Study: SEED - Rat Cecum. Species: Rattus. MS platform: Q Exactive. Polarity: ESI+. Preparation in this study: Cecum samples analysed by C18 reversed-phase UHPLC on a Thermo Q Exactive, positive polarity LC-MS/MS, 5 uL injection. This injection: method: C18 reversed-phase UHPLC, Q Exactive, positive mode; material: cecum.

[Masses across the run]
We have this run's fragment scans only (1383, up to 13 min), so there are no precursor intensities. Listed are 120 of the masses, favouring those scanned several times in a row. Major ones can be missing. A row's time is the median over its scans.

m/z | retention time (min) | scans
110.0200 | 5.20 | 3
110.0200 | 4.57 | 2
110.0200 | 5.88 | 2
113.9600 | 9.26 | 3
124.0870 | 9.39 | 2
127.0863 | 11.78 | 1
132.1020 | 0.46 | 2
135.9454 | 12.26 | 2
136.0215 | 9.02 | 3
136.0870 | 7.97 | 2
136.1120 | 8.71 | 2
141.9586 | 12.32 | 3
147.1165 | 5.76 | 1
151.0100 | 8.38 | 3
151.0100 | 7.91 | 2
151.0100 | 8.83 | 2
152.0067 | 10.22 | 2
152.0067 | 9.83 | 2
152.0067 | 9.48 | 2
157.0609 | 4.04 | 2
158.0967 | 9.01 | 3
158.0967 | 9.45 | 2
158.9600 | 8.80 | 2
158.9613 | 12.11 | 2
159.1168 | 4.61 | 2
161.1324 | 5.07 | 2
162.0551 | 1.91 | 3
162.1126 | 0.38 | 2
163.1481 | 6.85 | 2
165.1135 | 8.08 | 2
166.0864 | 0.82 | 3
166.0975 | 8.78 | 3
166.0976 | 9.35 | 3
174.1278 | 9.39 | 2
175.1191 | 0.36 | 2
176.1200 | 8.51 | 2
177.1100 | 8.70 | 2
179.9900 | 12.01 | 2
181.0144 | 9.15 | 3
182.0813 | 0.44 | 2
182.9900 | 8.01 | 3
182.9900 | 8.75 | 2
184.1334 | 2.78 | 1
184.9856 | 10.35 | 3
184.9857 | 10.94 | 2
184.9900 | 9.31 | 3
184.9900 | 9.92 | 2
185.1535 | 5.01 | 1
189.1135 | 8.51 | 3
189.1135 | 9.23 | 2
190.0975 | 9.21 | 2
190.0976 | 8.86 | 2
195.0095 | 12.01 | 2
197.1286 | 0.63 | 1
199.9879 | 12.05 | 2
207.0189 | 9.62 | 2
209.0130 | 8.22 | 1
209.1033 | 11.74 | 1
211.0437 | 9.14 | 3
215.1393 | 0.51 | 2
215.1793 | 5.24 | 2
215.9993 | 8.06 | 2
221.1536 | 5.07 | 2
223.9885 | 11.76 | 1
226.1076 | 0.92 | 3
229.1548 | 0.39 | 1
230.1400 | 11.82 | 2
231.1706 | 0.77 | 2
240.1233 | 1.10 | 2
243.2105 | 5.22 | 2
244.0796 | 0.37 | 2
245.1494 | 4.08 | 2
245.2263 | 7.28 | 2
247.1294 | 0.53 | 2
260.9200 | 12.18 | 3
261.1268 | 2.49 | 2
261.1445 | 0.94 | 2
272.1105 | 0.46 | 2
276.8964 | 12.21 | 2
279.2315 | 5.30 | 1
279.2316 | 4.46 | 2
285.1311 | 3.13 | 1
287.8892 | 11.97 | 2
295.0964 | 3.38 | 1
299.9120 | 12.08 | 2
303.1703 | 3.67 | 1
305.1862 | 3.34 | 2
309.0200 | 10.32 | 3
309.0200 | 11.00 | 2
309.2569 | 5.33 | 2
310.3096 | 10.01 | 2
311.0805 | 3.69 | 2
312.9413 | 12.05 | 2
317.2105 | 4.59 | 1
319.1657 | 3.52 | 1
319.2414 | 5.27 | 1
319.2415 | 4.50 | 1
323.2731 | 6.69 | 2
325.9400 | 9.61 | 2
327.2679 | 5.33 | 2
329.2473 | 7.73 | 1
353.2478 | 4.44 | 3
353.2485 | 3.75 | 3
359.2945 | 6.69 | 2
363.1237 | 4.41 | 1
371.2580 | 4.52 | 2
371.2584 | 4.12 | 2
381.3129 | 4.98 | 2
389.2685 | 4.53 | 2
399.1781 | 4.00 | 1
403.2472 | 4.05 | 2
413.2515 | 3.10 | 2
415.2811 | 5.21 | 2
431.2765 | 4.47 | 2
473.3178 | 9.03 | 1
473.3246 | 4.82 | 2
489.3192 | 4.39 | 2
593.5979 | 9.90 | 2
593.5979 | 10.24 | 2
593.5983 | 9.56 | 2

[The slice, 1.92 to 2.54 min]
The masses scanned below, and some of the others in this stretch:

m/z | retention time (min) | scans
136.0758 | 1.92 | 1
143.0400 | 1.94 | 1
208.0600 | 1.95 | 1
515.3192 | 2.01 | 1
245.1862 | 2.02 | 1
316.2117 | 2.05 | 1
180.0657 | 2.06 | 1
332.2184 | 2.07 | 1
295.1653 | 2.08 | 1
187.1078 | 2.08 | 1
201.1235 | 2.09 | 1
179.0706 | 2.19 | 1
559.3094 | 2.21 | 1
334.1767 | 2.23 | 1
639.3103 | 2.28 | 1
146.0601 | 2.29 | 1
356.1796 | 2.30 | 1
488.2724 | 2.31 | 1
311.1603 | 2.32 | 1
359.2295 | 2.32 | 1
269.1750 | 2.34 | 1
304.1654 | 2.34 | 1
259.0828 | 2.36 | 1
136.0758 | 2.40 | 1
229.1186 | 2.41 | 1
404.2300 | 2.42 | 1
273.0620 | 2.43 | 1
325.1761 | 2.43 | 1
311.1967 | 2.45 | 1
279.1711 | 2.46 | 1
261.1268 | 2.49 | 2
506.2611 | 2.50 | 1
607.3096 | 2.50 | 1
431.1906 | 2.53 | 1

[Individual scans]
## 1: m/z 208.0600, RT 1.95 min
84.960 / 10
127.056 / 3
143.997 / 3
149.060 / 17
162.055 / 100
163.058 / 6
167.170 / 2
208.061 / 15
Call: Likely formula C10H9NO4 ([M+H]+, ion C10H10NO4+). Confidence 0.91.
Annotated peaks: 208.061 = C10H10NO4+ precursor; 162.055 = C9H8NO2+ (CH2O2 lost); 149.060 = C9H9O2+ (CHNO2 lost)

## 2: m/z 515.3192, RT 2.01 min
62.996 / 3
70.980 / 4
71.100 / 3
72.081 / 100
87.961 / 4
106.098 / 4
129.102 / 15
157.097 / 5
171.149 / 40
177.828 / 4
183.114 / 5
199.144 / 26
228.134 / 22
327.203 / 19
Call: Likely formula C23H42N6O7 ([M+H]+, ion C23H43N6O7+). Confidence 0.93.
Annotated peaks: 327.203 = C15H27N4O4+ (C8H16N2O3 lost); 228.134 = C10H18N3O3+; 199.144 = C10H19N2O2+; 171.149 = C9H19N2O+; 157.097 = C7H13N2O2+; 129.102 = C6H13N2O+; 72.081 = C4H10N+

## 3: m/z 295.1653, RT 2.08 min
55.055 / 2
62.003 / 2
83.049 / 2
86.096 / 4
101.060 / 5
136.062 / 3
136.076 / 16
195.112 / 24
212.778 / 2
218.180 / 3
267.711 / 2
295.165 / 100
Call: Ion formula C15H23N2O4+; adduct and structure open. Confidence 1.00.
Annotated peaks: 295.165 = C15H23N2O4+ precursor; 195.112 = C10H15N2O2+ (C5H8O2 lost); 136.076 = C8H10NO+ (C7H13NO3 lost); 101.060 = C5H9O2+ (C10H14N2O2 lost); 86.096 = C5H12N+; 83.049 = C5H7O+; 62.003 = C4N+; 55.055 = C4H7+

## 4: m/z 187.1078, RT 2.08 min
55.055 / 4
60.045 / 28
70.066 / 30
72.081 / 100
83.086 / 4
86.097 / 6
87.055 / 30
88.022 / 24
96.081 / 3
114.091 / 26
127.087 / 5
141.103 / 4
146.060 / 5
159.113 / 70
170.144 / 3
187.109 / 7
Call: Ion formula C8H15N2O3+; adduct and structure open. Confidence 1.00. Likely class: Carboxylic acids and derivatives.
Annotated peaks: 187.109 = C8H15N2O3+ precursor; 159.113 = C7H15N2O2+ (CO lost); 141.103 = C7H13N2O+ (CH2O2 lost); 127.087 = C6H11N2O+ (C2H4O2 lost); 114.091 = C6H12NO+ (C2H3NO2 lost); 87.055 = C3H7N2O+ (C5H8O2 lost); 86.097 = C5H12N+ (C3H3NO3 lost); 72.081 = C4H10N+ (C4H5NO3 lost); 70.066 = C4H8N+ (C4H7NO3 lost); 60.045 = C2H6NO+ (C6H9NO2 lost)
Ranked candidates for C8H14N2O3 [M+H]+: 3-(hydroxymethyl)-6-propan-2-ylpiperazine-2,5-dione, CC(C)C1NC(=O)C(CO)NC1=O: 0.33; none of these: 0.67

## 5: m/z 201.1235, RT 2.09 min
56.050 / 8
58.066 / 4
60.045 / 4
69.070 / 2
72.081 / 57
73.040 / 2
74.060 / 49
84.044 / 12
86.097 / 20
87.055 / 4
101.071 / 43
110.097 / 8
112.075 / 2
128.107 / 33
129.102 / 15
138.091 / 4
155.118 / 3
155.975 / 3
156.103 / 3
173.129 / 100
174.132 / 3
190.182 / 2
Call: Ion formula C9H17N2O3+; adduct and structure open. Confidence 1.00.
Annotated peaks: 173.129 = C8H17N2O2+ (CO lost); 138.091 = C8H12NO+ (CH5NO2 lost); 129.102 = C6H13N2O+ (C3H4O2 lost); 128.107 = C7H14NO+ (C2H3NO2 lost); 110.097 = C7H12N+ (C2H5NO3 lost); 101.071 = C4H9N2O+ (C5H8O2 lost); 86.097 = C5H12N+ (C4H5NO3 lost); 84.044 = C4H6NO+ (C5H11NO2 lost); 74.060 = C3H8NO+ (C6H9NO2 lost); 72.081 = C4H10N+ (C5H7NO3 lost); 60.045 = C2H6NO+ (C7H11NO2 lost); 56.050 = C3H6N+ (C6H11NO3 lost)

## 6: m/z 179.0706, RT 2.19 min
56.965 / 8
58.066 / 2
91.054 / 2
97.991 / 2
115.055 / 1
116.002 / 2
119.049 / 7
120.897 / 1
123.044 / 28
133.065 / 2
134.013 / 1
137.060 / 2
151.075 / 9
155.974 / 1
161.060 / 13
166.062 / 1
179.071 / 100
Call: Likely formula C10H10O3 ([M+H]+, ion C10H11O3+). Confidence 0.93.
Annotated peaks: 179.071 = C10H11O3+ precursor; 161.060 = C10H9O2+ (H2O lost); 151.075 = C9H11O2+ (CO lost); 137.060 = C8H9O2+ (C2H2O lost); 133.065 = C9H9O+ (CH2O2 lost); 123.044 = C7H7O2+ (C3H4O lost); 119.049 = C8H7O+ (C2H4O2 lost); 91.054 = C7H7+ (C3H4O3 lost)
Ranked candidates for C10H10O3 [M+H]+: 5,6-dihydroxy-2-methyl-2,3-dihydroinden-1-one, CC1Cc2cc(O)c(O)cc2C1=O: 0.18; 3-(3,4-dihydroxyphenyl)-2-methylprop-2-enal, CC(C=O)=Cc1ccc(O)c(O)c1: 0.04; 6,7-dihydroxy-3,4-dihydro-2H-naphthalen-1-one, O=C1CCCc2cc(O)c(O)cc21: 0.03; none of these: 0.75

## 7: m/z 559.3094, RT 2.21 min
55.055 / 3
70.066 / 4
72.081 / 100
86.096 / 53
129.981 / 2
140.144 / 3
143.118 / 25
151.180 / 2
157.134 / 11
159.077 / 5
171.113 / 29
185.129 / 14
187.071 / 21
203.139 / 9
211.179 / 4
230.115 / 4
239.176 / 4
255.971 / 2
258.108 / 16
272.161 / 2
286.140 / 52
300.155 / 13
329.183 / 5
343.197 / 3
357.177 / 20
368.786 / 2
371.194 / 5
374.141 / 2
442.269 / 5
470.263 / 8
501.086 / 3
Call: Likely formula C24H42N6O9 ([M+H]+, ion C24H43N6O9+). Confidence 0.92.
Annotated peaks: 357.177 = C15H25N4O6+; 300.155 = C13H22N3O5+; 286.140 = C12H20N3O5+; 258.108 = C10H16N3O5+; 203.139 = C9H19N2O3+; 187.071 = C7H11N2O4+; 185.129 = C9H17N2O2+; 171.113 = C8H15N2O2+; 159.077 = C6H11N2O3+; 157.134 = C8H17N2O+; 143.118 = C7H15N2O+; 86.096 = C5H12N+; 72.081 = C4H10N+; 70.066 = C4H8N+

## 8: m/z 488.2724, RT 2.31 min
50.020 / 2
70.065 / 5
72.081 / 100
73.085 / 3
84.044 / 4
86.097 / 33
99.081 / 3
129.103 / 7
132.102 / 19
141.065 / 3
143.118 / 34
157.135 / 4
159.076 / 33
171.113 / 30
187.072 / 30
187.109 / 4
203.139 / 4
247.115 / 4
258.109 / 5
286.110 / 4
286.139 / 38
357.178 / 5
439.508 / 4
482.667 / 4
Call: Likely formula C21H37N5O8 ([M+H]+, ion C21H38N5O8+). Confidence 0.98. Likely class: Carboxylic acids and derivatives.
Annotated peaks: 286.139 = C12H20N3O5+; 258.109 = C10H16N3O5+; 203.139 = C9H19N2O3+; 187.072 = C7H11N2O4+; 171.113 = C8H15N2O2+; 159.076 = C6H11N2O3+; 143.118 = C7H15N2O+; 132.102 = C6H14NO2+; 129.103 = C6H13N2O+; 86.097 = C5H12N+; 72.081 = C4H10N+; 70.065 = C4H8N+
Ranked candidates for C21H37N5O8 [M+H]+: CC(C)CC(NC(=O)C(C)NC(=O)C(CC(=O)O)NC(=O)C(C)NC(=O)C(N)C(C)C)C(=O)O (in silico): 0.10; none of these: 0.90

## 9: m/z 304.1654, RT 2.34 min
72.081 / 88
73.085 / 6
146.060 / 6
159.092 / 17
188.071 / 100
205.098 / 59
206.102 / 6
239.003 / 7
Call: Neutral formula C16H21N3O3 ([M+H]+); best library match Val-trp, SMILES O=C(NC(Cc1c[nH]c2ccccc12)C(=O)O)C(N)C(C)C.
Annotated peaks: 205.098 = C11H13N2O2+ (C5H9NO lost); 188.071 = C11H10NO2+ (C5H12N2O lost); 159.092 = C10H11N2+ tryptophan immonium; 146.060 = C9H8NO+ (C7H14N2O2 lost); 72.081 = C4H10N+ valine immonium

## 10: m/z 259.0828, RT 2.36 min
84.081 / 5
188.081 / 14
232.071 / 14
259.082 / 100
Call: Likely formula C12H10N4O3 ([M+H]+, ion C12H11N4O3+). Confidence 0.95.
Annotated peaks: 259.082 = C12H11N4O3+ precursor; 232.071 = C11H10N3O3+ (HCN lost); 188.081 = C10H10N3O+ (C2HNO2 lost)
Ranked candidates for C12H10N4O3 [M+H]+: 8-methoxy-7-methyl-1H-benzo[g]pteridine-2,4-dione, COc1cc2nc3[nH]c(=O)[nH]c(=O)c3nc2cc1C: 0.09; 11-hydroxylumichrome, Cc1cc2nc3[nH]c(=O)[nH]c(=O)c3nc2cc1CO: 0.07; none of these: 0.84

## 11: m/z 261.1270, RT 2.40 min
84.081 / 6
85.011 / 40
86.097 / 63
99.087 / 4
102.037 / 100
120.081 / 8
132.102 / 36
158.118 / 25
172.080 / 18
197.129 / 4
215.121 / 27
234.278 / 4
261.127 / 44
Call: Likely formula C11H20N2O3S ([M+H]+, ion C11H21N2O3S+). Confidence 0.99. Likely class: Carboxylic acids and derivatives.
Annotated peaks: 261.127 = C11H21N2O3S+ precursor; 215.121 = C10H19N2OS+ (CH2O2 lost); 172.080 = C8H14NOS+ (C3H7NO2 lost); 158.118 = C8H16NO2+ (C3H5NOS lost); 132.102 = C6H14NO2+ (C5H7NOS lost); 120.081 = C8H10N+; 102.037 = C4H8NS+ (C7H13NO3 lost); 86.097 = C5H12N+ (C6H9NO3S lost); 85.011 = C4H5S+ (C7H16N2O3 lost); 84.081 = C5H10N+ (C6H11NO3S lost)

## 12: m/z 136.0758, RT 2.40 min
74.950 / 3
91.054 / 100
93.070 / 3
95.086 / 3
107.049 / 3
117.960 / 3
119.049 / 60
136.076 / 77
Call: Ion formula C8H10NO+; adduct and structure open. Confidence 1.00.
Annotated peaks: 136.076 = C8H10NO+ precursor; 119.049 = C8H7O+ (NH3 lost); 91.054 = C7H7+ (CH3NO lost)

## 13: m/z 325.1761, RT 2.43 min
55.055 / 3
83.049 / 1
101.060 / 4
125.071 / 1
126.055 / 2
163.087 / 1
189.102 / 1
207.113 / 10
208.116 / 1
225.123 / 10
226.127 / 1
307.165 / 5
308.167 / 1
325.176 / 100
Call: Ion formula probably C16H25N2O5+. Confidence 0.80.
Annotated peaks: 325.176 = C16H25N2O5+ precursor; 307.165 = C16H23N2O4+ (H2O lost); 225.123 = C11H17N2O3+ (C5H8O2 lost); 207.113 = C11H15N2O2+ (C5H10O3 lost); 189.102 = C11H13N2O+ (C5H12O4 lost); 163.087 = C9H11N2O+ (C7H14O4 lost); 126.055 = C6H8NO2+ (C10H17NO3 lost); 125.071 = C6H9N2O+; 101.060 = C5H9O2+; 83.049 = C5H7O+; 55.055 = C4H7+

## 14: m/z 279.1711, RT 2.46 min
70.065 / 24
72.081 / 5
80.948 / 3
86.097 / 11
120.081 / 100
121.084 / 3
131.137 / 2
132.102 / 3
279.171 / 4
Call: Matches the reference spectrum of H-Phe-Leu-OH. Formula C15H22N2O3, ion [M+H]+, structure c1cccc(CC(N)C(=O)NC(CC(C)C)C(=O)O)c1. Alternative with the same formula: Phenylalanylisoleucine (CCC(C)C(NC(=O)C(N)Cc1ccccc1)C(=O)O).
Annotated peaks: 279.171 = C15H23N2O3+ precursor; 132.102 = C6H14NO2+ (C9H9NO lost); 120.081 = C8H10N+ (C7H13NO3 lost); 86.097 = C5H12N+ (C10H11NO3 lost); 72.081 = C4H10N+; 70.065 = C4H8N+

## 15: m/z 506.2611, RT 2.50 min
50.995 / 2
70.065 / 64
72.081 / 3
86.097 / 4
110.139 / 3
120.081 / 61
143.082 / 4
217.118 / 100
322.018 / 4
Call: Likely formula C24H35N5O7 ([M+H]+, ion C24H36N5O7+). Confidence 0.94.
Annotated peaks: 217.118 = C9H17N2O4+; 120.081 = C8H10N+; 70.065 = C4H8N+
Ranked candidates for C24H35N5O7 [M+H]+: CC(N)C(=O)NC(C)C(=O)NC(Cc1ccccc1)C(=O)N1CCCC1C(=O)NC(C(=O)O)C(C)O (in silico): 0.17; none of these: 0.83

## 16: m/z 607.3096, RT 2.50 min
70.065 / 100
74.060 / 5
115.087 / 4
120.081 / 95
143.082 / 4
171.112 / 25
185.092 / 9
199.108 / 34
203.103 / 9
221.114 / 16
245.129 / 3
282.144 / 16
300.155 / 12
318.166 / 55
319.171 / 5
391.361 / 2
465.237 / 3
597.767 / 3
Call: Ion formula C28H43N6O9+; adduct and structure open. Confidence 0.93.
Annotated peaks: 318.166 = C13H24N3O6+; 300.155 = C13H22N3O5+; 282.144 = C13H20N3O4+; 203.103 = C8H15N2O4+; 199.108 = C9H15N2O3+; 185.092 = C8H13N2O3+; 171.112 = C8H15N2O2+; 143.082 = C6H11N2O2+; 120.081 = C8H10N+; 74.060 = C3H8NO+; 70.065 = C4H8N+

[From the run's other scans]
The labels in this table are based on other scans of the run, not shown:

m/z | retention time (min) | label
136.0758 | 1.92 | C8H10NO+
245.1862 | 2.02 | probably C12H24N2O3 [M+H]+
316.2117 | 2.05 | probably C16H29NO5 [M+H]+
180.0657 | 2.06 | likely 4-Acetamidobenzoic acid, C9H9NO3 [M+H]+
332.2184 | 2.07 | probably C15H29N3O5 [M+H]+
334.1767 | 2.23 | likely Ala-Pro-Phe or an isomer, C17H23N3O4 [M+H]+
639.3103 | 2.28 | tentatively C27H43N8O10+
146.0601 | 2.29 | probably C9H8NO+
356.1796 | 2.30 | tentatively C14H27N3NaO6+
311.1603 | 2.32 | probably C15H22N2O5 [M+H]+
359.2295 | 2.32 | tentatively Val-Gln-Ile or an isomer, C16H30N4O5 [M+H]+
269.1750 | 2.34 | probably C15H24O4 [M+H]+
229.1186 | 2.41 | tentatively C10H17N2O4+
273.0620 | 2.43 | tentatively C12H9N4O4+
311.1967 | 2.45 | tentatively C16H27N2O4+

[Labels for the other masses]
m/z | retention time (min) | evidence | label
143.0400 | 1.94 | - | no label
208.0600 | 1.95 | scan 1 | probably C10H9NO4 [M+H]+
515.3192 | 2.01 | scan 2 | probably C23H42N6O7 [M+H]+
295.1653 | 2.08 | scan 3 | C15H23N2O4+
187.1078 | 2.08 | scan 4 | C8H15N2O3+
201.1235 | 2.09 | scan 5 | C9H17N2O3+
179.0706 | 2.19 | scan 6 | probably C10H10O3 [M+H]+
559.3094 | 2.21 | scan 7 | probably C24H42N6O9 [M+H]+
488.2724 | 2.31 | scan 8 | probably C21H37N5O8 [M+H]+
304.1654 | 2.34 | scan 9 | putatively Val-trp, C16H21N3O3 [M+H]+
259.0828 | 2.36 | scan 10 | probably C12H10N4O3 [M+H]+
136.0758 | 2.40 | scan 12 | C8H10NO+
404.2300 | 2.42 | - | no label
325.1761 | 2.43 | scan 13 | tentatively C16H25N2O5+
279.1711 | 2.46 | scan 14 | putatively H-Phe-Leu-OH or an isomer, C15H22N2O3 [M+H]+
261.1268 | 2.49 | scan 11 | probably C11H20N2O3S [M+H]+
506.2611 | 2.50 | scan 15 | probably C24H35N5O7 [M+H]+
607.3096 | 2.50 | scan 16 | C28H43N6O9+
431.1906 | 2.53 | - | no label